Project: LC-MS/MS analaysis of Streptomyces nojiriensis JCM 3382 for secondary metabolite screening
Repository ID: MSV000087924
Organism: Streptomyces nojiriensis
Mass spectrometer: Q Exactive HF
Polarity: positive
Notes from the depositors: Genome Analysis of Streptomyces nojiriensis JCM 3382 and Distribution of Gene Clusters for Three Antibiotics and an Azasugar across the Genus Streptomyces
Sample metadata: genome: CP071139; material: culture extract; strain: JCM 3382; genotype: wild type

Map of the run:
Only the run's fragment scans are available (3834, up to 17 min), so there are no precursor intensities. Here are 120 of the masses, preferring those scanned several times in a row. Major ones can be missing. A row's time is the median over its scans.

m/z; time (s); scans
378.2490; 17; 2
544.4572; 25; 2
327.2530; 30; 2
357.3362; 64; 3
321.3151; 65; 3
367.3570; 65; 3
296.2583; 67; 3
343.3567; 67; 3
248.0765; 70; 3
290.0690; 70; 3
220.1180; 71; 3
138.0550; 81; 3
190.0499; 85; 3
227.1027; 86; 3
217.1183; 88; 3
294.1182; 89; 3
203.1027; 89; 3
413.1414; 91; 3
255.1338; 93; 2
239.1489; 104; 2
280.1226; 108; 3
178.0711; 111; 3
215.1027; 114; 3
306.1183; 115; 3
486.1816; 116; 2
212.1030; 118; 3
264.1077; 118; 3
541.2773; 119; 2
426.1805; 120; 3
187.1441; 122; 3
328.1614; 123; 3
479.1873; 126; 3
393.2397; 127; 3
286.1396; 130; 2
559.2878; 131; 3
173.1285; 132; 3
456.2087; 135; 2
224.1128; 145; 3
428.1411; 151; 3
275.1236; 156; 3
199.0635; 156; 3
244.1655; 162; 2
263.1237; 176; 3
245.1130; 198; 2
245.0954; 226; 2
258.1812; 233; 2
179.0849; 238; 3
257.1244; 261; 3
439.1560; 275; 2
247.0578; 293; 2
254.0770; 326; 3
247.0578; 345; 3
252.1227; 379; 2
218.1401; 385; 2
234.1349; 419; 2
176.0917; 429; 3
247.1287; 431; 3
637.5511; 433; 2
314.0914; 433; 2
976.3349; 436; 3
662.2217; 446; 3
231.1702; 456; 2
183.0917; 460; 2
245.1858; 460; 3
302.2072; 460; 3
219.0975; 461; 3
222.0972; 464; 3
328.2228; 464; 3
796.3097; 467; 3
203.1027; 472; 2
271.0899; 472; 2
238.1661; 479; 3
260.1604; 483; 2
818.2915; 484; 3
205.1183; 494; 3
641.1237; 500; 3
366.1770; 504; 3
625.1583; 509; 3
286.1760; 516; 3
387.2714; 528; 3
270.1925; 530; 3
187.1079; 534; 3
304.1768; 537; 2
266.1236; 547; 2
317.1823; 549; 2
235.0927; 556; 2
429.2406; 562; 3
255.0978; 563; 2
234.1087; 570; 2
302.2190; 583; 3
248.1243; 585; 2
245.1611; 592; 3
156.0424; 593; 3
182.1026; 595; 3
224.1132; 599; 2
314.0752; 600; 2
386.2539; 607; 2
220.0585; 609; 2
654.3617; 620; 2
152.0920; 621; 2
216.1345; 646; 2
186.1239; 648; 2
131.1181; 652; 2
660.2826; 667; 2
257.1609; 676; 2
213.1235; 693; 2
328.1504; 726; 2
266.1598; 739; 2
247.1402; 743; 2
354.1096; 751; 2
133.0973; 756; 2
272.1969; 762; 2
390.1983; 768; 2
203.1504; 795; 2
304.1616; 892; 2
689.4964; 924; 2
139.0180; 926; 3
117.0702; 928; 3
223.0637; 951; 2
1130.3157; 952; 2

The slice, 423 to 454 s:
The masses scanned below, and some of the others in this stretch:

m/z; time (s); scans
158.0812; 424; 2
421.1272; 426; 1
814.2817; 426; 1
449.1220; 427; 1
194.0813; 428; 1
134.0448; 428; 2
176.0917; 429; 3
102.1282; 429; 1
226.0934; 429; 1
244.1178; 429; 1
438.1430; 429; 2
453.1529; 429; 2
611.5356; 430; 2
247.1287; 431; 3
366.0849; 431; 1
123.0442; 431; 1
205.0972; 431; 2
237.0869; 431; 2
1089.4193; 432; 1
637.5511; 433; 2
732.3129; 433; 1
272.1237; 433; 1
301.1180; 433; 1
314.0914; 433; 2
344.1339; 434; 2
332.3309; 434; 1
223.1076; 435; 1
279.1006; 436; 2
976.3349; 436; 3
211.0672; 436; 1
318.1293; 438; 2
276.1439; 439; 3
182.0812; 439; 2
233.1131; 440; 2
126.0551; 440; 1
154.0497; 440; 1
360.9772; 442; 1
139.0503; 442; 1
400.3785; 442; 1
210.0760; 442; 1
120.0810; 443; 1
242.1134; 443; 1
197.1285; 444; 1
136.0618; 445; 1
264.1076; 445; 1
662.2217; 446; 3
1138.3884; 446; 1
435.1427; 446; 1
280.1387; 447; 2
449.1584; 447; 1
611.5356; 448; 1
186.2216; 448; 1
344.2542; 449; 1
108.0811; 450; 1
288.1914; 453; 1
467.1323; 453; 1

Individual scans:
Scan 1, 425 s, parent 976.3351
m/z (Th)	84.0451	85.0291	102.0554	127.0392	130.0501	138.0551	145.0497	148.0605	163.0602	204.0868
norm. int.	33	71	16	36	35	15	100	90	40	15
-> Fragments with one fitting formula: 148.0605 C5H10NO4+, 145.0497 C6H9O4+, 138.0551 C7H8NO2+, 130.0501 C5H8NO3+, 127.0392 C6H7O3+, 102.0554 C4H8NO2+, 85.0291 C4H5O2+, 84.0451 C4H6NO+. Often a marker: 84.0451 (glutamate or glutamine fragment); isomers are possible. No confident formula. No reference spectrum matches.

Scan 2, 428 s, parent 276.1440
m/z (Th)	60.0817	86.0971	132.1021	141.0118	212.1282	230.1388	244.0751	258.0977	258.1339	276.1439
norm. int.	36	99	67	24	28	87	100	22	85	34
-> C12H22NO6+; most likely C12H21NO6 as [M+H]+. No structure assigned.
Peak assignments: 60.0817 = C3H10N+ | 86.0971 = C5H12N+ (C7H10O6 lost) | 132.1021 = C6H14NO2+ (C6H8O4 lost) | 212.1282 = C11H18NO3+ (CH2O2 + H2O lost) | 230.1388 = C11H20NO4+ (CH2O2 lost) | 258.1339 = C12H20NO5+ (H2O lost) | 276.1439 = C12H22NO6+ (precursor)

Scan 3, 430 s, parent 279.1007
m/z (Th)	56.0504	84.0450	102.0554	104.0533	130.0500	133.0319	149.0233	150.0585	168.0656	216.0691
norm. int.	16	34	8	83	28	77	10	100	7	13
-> Putatively gamma-Glutamylmethionine (C10H18N2O5S, [M+H]+): CSCCC(N=C(O)CCC(N)C(=O)O)C(=O)O. Belongs to Organic acids and derivatives / Carboxylic acids and derivatives.
Peak assignments: 56.0504 = C3H6N+ | 84.0450 = C4H6NO+ (C6H13NO4S lost) | 102.0554 = C4H8NO2+ (*CCC(N)C(=O)O) | 104.0533 = C4H10NS+ (C6H9NO5 lost) | 130.0500 = C5H8NO3+ (C5H11NO2S lost) | 133.0319 = C5H9O2S+ (*C(CCSC)C(=O)O) | 150.0585 = C5H12NO2S+ (C5H7NO3 lost) | 168.0656 = C8H10NO3+ | 216.0691 = C9H14NO3S+ (CH5NO2 lost)

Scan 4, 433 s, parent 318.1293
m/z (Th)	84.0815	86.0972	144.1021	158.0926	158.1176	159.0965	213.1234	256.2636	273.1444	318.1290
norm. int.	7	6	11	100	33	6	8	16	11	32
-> Formula candidates: C12H20N3O7+, score 0.57. The first would be C12H19N3O7 as [M+H]+. Under C12H20N3O7+: peaks explained: 213.1234 C10H17N2O3+, 158.1176 C8H16NO2+, 158.0926 C6H12N3O2+, 144.1021 C7H14NO2+, 86.0972 C5H12N+, 84.0815 C5H10N+. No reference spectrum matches.

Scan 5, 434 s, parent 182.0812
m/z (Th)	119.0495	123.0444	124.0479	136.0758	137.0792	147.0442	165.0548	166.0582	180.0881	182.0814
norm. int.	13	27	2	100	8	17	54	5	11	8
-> Level 2: Tyrosine | C9H11NO3 | [M+H]+ | NC(Cc1ccc(O)cc1)C(=O)O.
Peak assignments: 119.0495 = C8H7O+ (CH5NO2 lost) | 123.0444 = C7H7O2+ (C2H5NO lost) | 136.0758 = C8H10NO+ (CH2O2 lost) | 147.0442 = C9H7O2+ (H2O + NH3 lost) | 165.0548 = C9H9O3+ (NH3 lost) | 182.0814 = C9H12NO3+ (precursor)

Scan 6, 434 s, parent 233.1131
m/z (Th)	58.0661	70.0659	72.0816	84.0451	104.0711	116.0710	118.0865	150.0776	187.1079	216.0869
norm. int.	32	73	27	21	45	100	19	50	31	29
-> C9H17N2O5+; most likely C9H16N2O5 as [M+H]+. No structure assigned. Likely class: Carboxylic acids and derivatives.
Peak assignments: 58.0661 = C3H8N+ (C6H9NO5 lost) | 70.0659 = C4H8N+ (C5H9NO5 lost) | 72.0816 = C4H10N+ (C5H7NO5 lost) | 84.0451 = C4H6NO+ (C5H11NO4 lost) | 104.0711 = C4H10NO2+ (C5H7NO3 lost) | 116.0710 = C5H10NO2+ (C4H7NO3 lost) | 118.0865 = C5H12NO2+ (C4H5NO3 lost) | 187.1079 = C8H15N2O3+ (CH2O2 lost) | 216.0869 = C9H14NO5+ (NH3 lost)

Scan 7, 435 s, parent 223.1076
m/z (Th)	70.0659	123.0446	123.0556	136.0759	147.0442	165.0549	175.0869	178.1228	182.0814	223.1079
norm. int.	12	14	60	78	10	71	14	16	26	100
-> Best ion formula, uncertain: C11H15N2O3+.
Peak assignments: 70.0659 = C4H8N+ (C7H7NO3 lost) | 123.0446 = C7H7O2+ (C4H8N2O lost) | 123.0556 = C6H7N2O+ (C5H8O2 lost) | 136.0759 = C8H10NO+ (C3H5NO2 lost) | 147.0442 = C9H7O2+ (C2H8N2O lost) | 165.0549 = C9H9O3+ (C2H6N2 lost) | 175.0869 = C10H11N2O+ (CH4O2 lost) | 182.0814 = C9H12NO3+ (C2H3N lost) | 223.1079 = C11H15N2O3+ (precursor)

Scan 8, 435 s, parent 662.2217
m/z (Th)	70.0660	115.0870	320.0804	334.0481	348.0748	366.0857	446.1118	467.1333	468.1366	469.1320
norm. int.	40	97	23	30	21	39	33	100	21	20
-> Fragments with one fitting formula: 115.0870 C5H11N2O+. No confident formula. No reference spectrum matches.

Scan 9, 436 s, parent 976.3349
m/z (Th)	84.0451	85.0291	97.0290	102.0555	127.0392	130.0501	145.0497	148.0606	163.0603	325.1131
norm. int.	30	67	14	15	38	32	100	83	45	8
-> Fragments with one fitting formula: 163.0603 C6H11O5+, 148.0606 C5H10NO4+, 145.0497 C6H9O4+, 130.0501 C5H8NO3+, 127.0392 C6H7O3+, 102.0555 C4H8NO2+, 97.0290 C5H5O2+, 85.0291 C4H5O2+, 84.0451 C4H6NO+. Often a marker: 163.0603 (hexose oxonium), 84.0451 (glutamate or glutamine fragment); isomers are possible. No confident formula. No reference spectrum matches.

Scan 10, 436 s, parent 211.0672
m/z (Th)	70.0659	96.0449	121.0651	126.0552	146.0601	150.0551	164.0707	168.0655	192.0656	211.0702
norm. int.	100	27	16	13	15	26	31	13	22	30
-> Fragments with one fitting formula: 126.0552 C6H8NO2+, 96.0449 C5H6NO+. No confident formula. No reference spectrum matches.

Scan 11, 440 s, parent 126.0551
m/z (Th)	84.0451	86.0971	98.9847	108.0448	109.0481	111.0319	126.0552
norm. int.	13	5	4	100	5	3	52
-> C6H8NO2+; most likely C6H7NO2 as [M+H]+. No structure assigned.
Peak assignments: 84.0451 = C4H6NO+ (C2H2O lost) | 108.0448 = C6H6NO+ (H2O lost) | 126.0552 = C6H8NO2+ (precursor)

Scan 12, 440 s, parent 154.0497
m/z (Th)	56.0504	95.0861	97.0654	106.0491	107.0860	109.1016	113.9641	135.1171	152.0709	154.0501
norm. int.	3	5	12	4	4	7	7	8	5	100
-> C7H8NO3+; most likely C7H7NO3 as [M+H]+. No structure assigned.

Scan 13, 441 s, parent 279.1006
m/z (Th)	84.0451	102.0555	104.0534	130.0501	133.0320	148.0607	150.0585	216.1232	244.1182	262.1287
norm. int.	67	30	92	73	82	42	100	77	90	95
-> [M+H]+ of C10H18N2O5S; probably gamma-Glutamylmethionine, CSCCC(NC(=O)CCC(N)C(=O)O)C(=O)O or a near isomer. Likely class: Carboxylic acids and derivatives.
Possible structures for C10H18N2O5S [M+H]+ (probability): gamma-Glutamylmethionine, CSCCC(NC(=O)CCC(N)C(=O)O)C(=O)O: 43% | other: 57%
Peak assignments: 84.0451 = C4H6NO+ (C6H13NO4S lost) | 102.0555 = C4H8NO2+ (C6H11NO3S lost) | 104.0534 = C4H10NS+ (C6H9NO5 lost) | 130.0501 = C5H8NO3+ (C5H11NO2S lost) | 133.0320 = C5H9O2S+ (C5H10N2O3 lost) | 148.0607 = C5H10NO4+ (C5H9NOS lost) | 150.0585 = C5H12NO2S+ (C5H7NO3 lost) | 216.1232 = C10H18NO4+ (HNOS lost)

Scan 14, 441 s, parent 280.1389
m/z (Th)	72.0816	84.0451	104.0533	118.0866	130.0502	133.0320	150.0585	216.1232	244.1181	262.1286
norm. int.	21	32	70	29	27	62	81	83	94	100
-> C11H22NO7+; most likely C11H21NO7 as [M+H]+. No structure assigned. Likely class: Carboxylic acids and derivatives.
Possible structures for C11H21NO7 [M+H]+ (probability): N-(1-Deoxy-1-fructosyl)valine, CC(C)C(NCC1(O)OC(CO)C(O)C1O)C(=O)O: 22% | CC(C)C(NCC(=O)C(O)C(O)C(O)CO)C(=O)O: 12% | N-(1-deoxy-fructopyranos-1-yl)-valine betaine, CC(C)C(NCC1(O)OCC(O)C(O)C1O)C(=O)O: 9% | CC(C)C(NC(C=O)C(O)C(O)C(O)CO)C(=O)O: 7% | other: 50%
Peak assignments: 72.0816 = C4H10N+ | 84.0451 = C4H6NO+ (C7H16O6 lost) | 118.0866 = C5H12NO2+ (C6H10O5 lost) | 130.0502 = C5H8NO3+ (C6H14O4 lost) | 216.1232 = C10H18NO4+ (CH2O2 + H2O lost) | 244.1181 = C11H18NO5+ (2 H2O lost) | 262.1286 = C11H20NO6+ (H2O lost)

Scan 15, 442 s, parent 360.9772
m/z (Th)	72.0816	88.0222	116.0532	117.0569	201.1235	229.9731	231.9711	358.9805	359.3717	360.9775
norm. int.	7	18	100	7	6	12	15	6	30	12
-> No confident formula. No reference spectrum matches.

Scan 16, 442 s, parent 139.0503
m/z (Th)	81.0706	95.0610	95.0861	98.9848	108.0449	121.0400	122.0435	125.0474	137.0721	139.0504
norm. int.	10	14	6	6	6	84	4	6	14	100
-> C6H7N2O2+; most likely C6H6N2O2 as [M+H]+. No structure assigned.
Possible structures for C6H6N2O2 [M+H]+ (probability): 2-aminonicotinic acid, Nc1ncccc1C(=O)O: 13% | Nicoxamat, O=C(NO)c1cccnc1: 6% | Urocanic acid, O=C(O)C=Cc1cnc[nH]1: 6% | other: 75%
Peak assignments: 95.0610 = C5H7N2+ (CO2 lost) | 121.0400 = C6H5N2O+ (H2O lost) | 139.0504 = C6H7N2O2+ (precursor)

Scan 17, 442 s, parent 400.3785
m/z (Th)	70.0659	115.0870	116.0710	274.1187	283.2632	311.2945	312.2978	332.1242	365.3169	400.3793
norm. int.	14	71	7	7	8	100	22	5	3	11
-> Ion formula C24H50NO3+; adduct and structure open.
Peak assignments: 70.0659 = C4H8N+ | 116.0710 = C5H10NO2+ | 283.2632 = C18H35O2+ (C6H15NO lost) | 311.2945 = C20H39O2+ (C4H11NO lost) | 400.3793 = C24H50NO3+ (precursor)

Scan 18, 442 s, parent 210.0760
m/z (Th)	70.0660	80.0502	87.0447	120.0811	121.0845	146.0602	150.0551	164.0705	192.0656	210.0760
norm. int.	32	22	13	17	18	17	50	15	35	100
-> Ion formula C10H12NO4+; adduct and structure open.
Peak assignments: 70.0660 = C4H8N+ (C6H4O4 lost) | 80.0502 = C5H6N+ (C5H6O4 lost) | 87.0447 = C4H7O2+ (C6H5NO2 lost) | 120.0811 = C8H10N+ (C2H2O4 lost) | 146.0602 = C9H8NO+ (CH2O2 + H2O lost) | 150.0551 = C8H8NO2+ (C2H4O2 lost) | 164.0705 = C9H10NO2+ (CH2O2 lost) | 192.0656 = C10H10NO3+ (H2O lost) | 210.0760 = C10H12NO4+ (precursor)

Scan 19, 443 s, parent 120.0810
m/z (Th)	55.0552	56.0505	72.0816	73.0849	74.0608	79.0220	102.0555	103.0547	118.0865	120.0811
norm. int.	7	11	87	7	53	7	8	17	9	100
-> Best ion formula, uncertain: C8H10N+. A better scan would help confirm this.

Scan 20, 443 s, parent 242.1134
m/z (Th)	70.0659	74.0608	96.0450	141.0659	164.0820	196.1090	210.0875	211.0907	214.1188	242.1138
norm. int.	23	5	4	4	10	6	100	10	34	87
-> Ion formula C10H16N3O4+; adduct and structure open.
Peak assignments: 70.0659 = C4H8N+ (C6H8N2O4 lost) | 74.0608 = C3H8NO+ (C7H8N2O3 lost) | 96.0450 = C5H6NO+ (C5H10N2O3 lost) | 164.0820 = C8H10N3O+ (C2H6O3 lost) | 196.1090 = C9H14N3O2+ (CH2O2 lost) | 210.0875 = C9H12N3O3+ (CH4O lost) | 214.1188 = C9H16N3O3+ (CO lost) | 242.1138 = C10H16N3O4+ (precursor)

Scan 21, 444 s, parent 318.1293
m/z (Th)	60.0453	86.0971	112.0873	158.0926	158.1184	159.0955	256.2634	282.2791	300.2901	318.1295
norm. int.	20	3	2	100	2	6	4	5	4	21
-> Fragments with one fitting formula: 158.0926 C6H12N3O2+. Formula candidates: C12H20N3O7+, score 0.32. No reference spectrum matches.

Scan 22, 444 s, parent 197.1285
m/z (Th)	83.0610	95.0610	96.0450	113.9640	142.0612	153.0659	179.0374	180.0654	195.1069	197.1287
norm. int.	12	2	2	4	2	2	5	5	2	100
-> C10H17N2O2+; most likely C10H16N2O2 as [M+H]+. No structure assigned.

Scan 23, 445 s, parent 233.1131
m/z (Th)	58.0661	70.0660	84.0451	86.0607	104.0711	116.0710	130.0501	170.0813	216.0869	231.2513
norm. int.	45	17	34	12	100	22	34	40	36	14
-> C9H17N2O5+; most likely C9H16N2O5 as [M+H]+. No structure assigned. Likely class: Carboxylic acids and derivatives.
Possible structures for C9H16N2O5 [M+H]+ (probability): gamma-Glutamyl-2-aminobutyric acid, CCC(NC(=O)CCC(N)C(=O)O)C(=O)O: 18% | other: 82%
Peak assignments: 58.0661 = C3H8N+ (C6H9NO5 lost) | 70.0660 = C4H8N+ (C5H9NO5 lost) | 84.0451 = C4H6NO+ (C5H11NO4 lost) | 86.0607 = C4H8NO+ (C5H9NO4 lost) | 104.0711 = C4H10NO2+ (C5H7NO3 lost) | 116.0710 = C5H10NO2+ (C4H7NO3 lost) | 130.0501 = C5H8NO3+ (C4H9NO2 lost) | 170.0813 = C8H12NO3+ (CH5NO2 lost) | 216.0869 = C9H14NO5+ (NH3 lost)

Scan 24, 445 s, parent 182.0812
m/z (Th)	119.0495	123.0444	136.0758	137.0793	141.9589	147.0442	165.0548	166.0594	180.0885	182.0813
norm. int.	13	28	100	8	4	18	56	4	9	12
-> [M+H]+ of Tyrosine (C9H11NO3); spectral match. NC(Cc1ccc(O)cc1)C(=O)O. Class: Organic acids and derivatives > Carboxylic acids and derivatives.
Peak assignments: 119.0495 = C8H7O+ (CH5NO2 lost) | 123.0444 = C7H7O2+ (C2H5NO lost) | 136.0758 = C8H10NO+ (CH2O2 lost) | 147.0442 = C9H7O2+ (H2O + NH3 lost) | 165.0548 = C9H9O3+ (NH3 lost) | 182.0813 = C9H12NO3+ (precursor)

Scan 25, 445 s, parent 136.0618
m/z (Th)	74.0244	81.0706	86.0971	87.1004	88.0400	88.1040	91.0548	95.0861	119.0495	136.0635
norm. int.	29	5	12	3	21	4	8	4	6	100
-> Best ion formula, uncertain: C5H6N5+. The call may need more than this one scan.

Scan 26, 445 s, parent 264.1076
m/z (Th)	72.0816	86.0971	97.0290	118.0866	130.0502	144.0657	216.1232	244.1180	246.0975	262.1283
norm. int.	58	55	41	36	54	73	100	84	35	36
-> Best ion formula, uncertain: C10H18NO7+.
Peak assignments: 72.0816 = C4H10N+ (C6H8O7 lost) | 86.0971 = C5H12N+ (C5H6O7 lost) | 97.0290 = C5H5O2+ (C5H13NO5 lost) | 118.0866 = C5H12NO2+ (C5H6O5 lost) | 130.0502 = C5H8NO3+ (C5H10O4 lost) | 144.0657 = C6H10NO3+ (C4H8O4 lost) | 246.0975 = C10H16NO6+ (H2O lost)

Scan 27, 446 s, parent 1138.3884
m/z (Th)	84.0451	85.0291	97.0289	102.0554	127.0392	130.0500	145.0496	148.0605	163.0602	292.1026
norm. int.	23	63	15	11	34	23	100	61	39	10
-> Fragments with one fitting formula: 145.0496 C6H9O4+, 130.0500 C5H8NO3+, 127.0392 C6H7O3+, 102.0554 C4H8NO2+, 97.0289 C5H5O2+, 85.0291 C4H5O2+, 84.0451 C4H6NO+. Often a marker: 84.0451 (glutamate or glutamine fragment); isomers are possible. No confident formula. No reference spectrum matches.

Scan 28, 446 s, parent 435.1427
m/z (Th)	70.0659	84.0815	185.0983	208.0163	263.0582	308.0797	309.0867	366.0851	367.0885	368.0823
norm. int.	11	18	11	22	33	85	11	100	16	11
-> C20H23ClN4O5, [M+H]+, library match (level 2). SMILES Cn1cc(C2=NC(C)(C(=O)NC(C(=O)O)C3CCCN3)CO2)c2c(O)cc(Cl)cc21. (Carboxylic acids and derivatives).
Peak assignments: 70.0659 = C4H8N+ pyrrolinium (proline/pyrrolidine immonium) | 84.0815 = C5H10N+ | 208.0163 = C10H7ClNO2+ | 263.0582 = C13H12ClN2O2+ (*C1(C)COC(c2cn(C)c3cc(Cl)cc(O)c23)=N1) | 308.0797 = C14H15ClN3O3+ (*NC(=O)C1(C)COC(c2cn(C)c3cc(Cl)cc(O)c23)=N1) | 366.0851 = C16H17ClN3O5+ (C4H7N lost)

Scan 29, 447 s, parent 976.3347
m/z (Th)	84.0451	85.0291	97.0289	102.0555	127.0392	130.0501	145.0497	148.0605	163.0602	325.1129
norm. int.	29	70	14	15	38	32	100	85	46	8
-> Fragments with one fitting formula: 148.0605 C5H10NO4+, 145.0497 C6H9O4+, 130.0501 C5H8NO3+, 127.0392 C6H7O3+, 102.0555 C4H8NO2+, 97.0289 C5H5O2+, 85.0291 C4H5O2+, 84.0451 C4H6NO+. Often a marker: 84.0451 (glutamate or glutamine fragment); isomers are possible. No confident formula. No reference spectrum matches.

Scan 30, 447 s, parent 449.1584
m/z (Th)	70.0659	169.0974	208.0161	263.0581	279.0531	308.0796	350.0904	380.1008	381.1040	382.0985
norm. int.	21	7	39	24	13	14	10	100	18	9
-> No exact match. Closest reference: a known compound, Cn1cc(C2=NC(C)(C(=O)NC(C(=O)O)C3CCCN3)CO2)c2c(O)cc(Cl)cc21 ([M+H]+ 435.1430), shifted by +14.0157 (+CH2). Formula C21H25ClN4O5, [M+H]+. Treat the relationship as a lead only.
Peak assignments: 70.0659 = C4H8N+ | 169.0974 = C8H13N2O2+ | 208.0161 = C10H7ClNO2+ | 263.0581 = C13H12ClN2O2+ (C8H14N2O3 lost) | 279.0531 = C13H12ClN2O3+ (C8H14N2O2 lost) | 308.0796 = C14H15ClN3O3+ (C7H11NO2 lost) | 350.0904 = C16H17ClN3O4+ (C5H9NO lost) | 380.1008 = C17H19ClN3O5+ (C4H7N lost)

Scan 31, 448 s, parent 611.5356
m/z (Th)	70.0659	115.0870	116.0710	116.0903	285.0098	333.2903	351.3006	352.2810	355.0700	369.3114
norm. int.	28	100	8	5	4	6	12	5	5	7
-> C36H71N2O5+; most likely C36H70N2O5 as [M+H]+. No structure assigned. Likely class: Carboxylic acids and derivatives.
Possible structures for C36H70N2O5 [M+H]+ (probability): CCCCCCCCCCCCCC(CC(=O)NC(CCCN)C(=O)O)OC(=O)CCCCCCCCCCCC(C)C (in silico): 8% | CC(C)CCCCCCCCCCCC(=O)OC(CCCCCCCCCCC(C)C)CC(=O)NC(CCCN)C(=O)O (in silico): 3% | other: 89%
Peak assignments: 70.0659 = C4H8N+ | 115.0870 = C5H11N2O+ | 116.0710 = C5H10NO2+ | 333.2903 = C21H37N2O+ | 351.3006 = C21H39N2O2+ | 369.3114 = C21H41N2O3+

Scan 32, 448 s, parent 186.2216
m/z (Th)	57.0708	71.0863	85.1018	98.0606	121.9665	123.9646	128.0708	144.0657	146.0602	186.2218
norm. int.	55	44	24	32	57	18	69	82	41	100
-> Best ion formula, uncertain: C12H28N+. Much of the strong signal is not assigned to this ion.

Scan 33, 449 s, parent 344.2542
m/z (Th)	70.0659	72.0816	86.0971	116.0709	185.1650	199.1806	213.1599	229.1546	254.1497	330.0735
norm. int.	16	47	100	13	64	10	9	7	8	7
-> C17H34N3O4+; most likely C17H33N3O4 as [M+H]+. No structure assigned. Likely class: Polypeptides.
Possible structures for C17H33N3O4 [M+H]+ (probability): Val-Ile-Ile, CCC(C)C(NC(=O)C(NC(=O)C(N)C(C)C)C(C)CC)C(=O)O: 6% | Val-Ile-Leu, CCC(C)C(NC(=O)C(N)C(C)C)C(=O)NC(CC(C)C)C(=O)O: 4% | Val-Leu-Ile, CCC(C)C(NC(=O)C(CC(C)C)NC(=O)C(N)C(C)C)C(=O)O: 3% | other: 87%
Peak assignments: 70.0659 = C4H8N+ | 72.0816 = C4H10N+ | 86.0971 = C5H12N+ | 116.0709 = C5H10NO2+ | 185.1650 = C10H21N2O+ (C7H13NO3 lost) | 199.1806 = C11H23N2O+ (C6H11NO3 lost) | 213.1599 = C11H21N2O2+ (C6H13NO2 lost) | 229.1546 = C11H21N2O3+ (C6H13NO lost)

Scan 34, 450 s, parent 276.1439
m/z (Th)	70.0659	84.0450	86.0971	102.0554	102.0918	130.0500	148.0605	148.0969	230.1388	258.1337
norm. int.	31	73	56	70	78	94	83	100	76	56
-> Ion formula C12H22NO6+; adduct and structure open. Likely class: Carboxylic acids and derivatives.
Peak assignments: 70.0659 = C4H8N+ | 84.0450 = C4H6NO+ (C8H16O5 lost) | 86.0971 = C5H12N+ (C7H10O6 lost) | 102.0554 = C4H8NO2+ (C8H14O4 lost) | 102.0918 = C5H12NO+ (C7H10O5 lost) | 130.0500 = C5H8NO3+ (C7H14O3 lost) | 148.0605 = C5H10NO4+ (C7H12O2 lost) | 148.0969 = C6H14NO3+ (C6H8O3 lost) | 230.1388 = C11H20NO4+ (CH2O2 lost) | 258.1337 = C12H20NO5+ (H2O lost)

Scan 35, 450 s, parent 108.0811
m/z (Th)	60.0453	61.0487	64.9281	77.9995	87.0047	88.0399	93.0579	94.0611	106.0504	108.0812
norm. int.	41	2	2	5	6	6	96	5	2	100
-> C7H10N+; most likely C7H9N as [M+H]+. No structure assigned.
Possible structures for C7H9N [M+H]+ (probability): N-Methylaniline, CNc1ccccc1: 12% | 4-ethylpyridine, CCc1ccncc1: 6% | o-Toluidine, Cc1ccccc1N: 6% | 3-ethylpyridine, CCc1cccnc1: 5% | other: 71%
Peak assignments: 93.0579 = C6H7N+• | 108.0812 = C7H10N+ (precursor)

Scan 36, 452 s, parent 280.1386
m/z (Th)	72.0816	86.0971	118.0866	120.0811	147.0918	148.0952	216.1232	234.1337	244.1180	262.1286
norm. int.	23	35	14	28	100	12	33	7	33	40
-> Best ion formula, uncertain: C11H22NO7+.
Peak assignments: 72.0816 = C4H10N+ | 86.0971 = C5H12N+ (C6H10O7 lost) | 118.0866 = C5H12NO2+ (C6H10O5 lost) | 120.0811 = C8H10N+ | 216.1232 = C10H18NO4+ (CH2O2 + H2O lost) | 234.1337 = C10H20NO5+ (CH2O2 lost) | 244.1180 = C11H18NO5+ (2 H2O lost) | 262.1286 = C11H20NO6+ (H2O lost)

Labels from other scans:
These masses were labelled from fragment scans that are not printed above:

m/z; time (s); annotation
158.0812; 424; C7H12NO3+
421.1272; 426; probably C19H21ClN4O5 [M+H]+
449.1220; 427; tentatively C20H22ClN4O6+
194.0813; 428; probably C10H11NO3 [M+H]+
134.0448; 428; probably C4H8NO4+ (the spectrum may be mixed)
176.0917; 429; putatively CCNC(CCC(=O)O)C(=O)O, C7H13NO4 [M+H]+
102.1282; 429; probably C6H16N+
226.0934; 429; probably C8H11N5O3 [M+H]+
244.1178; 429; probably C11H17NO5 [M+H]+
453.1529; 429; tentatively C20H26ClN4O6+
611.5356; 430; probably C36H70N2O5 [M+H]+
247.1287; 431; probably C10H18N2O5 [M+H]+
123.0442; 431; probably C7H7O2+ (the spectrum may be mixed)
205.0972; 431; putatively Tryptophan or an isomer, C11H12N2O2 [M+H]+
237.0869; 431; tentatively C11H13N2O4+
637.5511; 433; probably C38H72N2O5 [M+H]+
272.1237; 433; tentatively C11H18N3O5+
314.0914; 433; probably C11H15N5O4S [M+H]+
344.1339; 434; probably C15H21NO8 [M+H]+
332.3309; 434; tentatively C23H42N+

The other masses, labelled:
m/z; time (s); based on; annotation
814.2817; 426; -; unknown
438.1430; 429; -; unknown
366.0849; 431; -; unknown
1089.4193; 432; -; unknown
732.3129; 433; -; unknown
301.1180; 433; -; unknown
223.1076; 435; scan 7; tentatively C11H15N2O3+
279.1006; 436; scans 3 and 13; putatively gamma-Glutamylmethionine, C10H18N2O5S [M+H]+
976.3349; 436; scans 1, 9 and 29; unknown
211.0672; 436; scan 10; unknown
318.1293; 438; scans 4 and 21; unknown
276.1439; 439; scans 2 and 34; probably C12H21NO6 [M+H]+
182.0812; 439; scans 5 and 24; putatively Tyrosine, C9H11NO3 [M+H]+
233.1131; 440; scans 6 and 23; probably C9H16N2O5 [M+H]+
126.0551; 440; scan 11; probably C6H7NO2 [M+H]+
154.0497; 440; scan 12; probably C7H7NO3 [M+H]+
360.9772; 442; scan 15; unknown
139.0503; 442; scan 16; probably C6H6N2O2 [M+H]+
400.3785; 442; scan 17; C24H50NO3+
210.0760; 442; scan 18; C10H12NO4+
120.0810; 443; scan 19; tentatively C8H10N+
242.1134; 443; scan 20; C10H16N3O4+
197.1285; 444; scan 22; probably C10H16N2O2 [M+H]+
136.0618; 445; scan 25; tentatively C5H6N5+
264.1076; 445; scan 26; tentatively C10H18NO7+
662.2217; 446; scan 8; unknown
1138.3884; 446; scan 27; unknown
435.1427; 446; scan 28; putatively Cn1cc(C2=NC(C)(C(=O)NC(C(=O)O)C3CCCN3)CO2)c2c(O)cc(Cl)cc21, C20H23ClN4O5 [M+H]+
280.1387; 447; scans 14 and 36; probably C11H21NO7 [M+H]+
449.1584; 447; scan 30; probably C21H25ClN4O5 [M+H]+
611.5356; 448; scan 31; probably C36H70N2O5 [M+H]+
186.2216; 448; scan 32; tentatively C12H28N+ (the spectrum may be mixed)
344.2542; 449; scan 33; probably C17H33N3O4 [M+H]+
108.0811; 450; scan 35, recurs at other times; probably C7H9N [M+H]+ (perhaps background, or a peak's tail)
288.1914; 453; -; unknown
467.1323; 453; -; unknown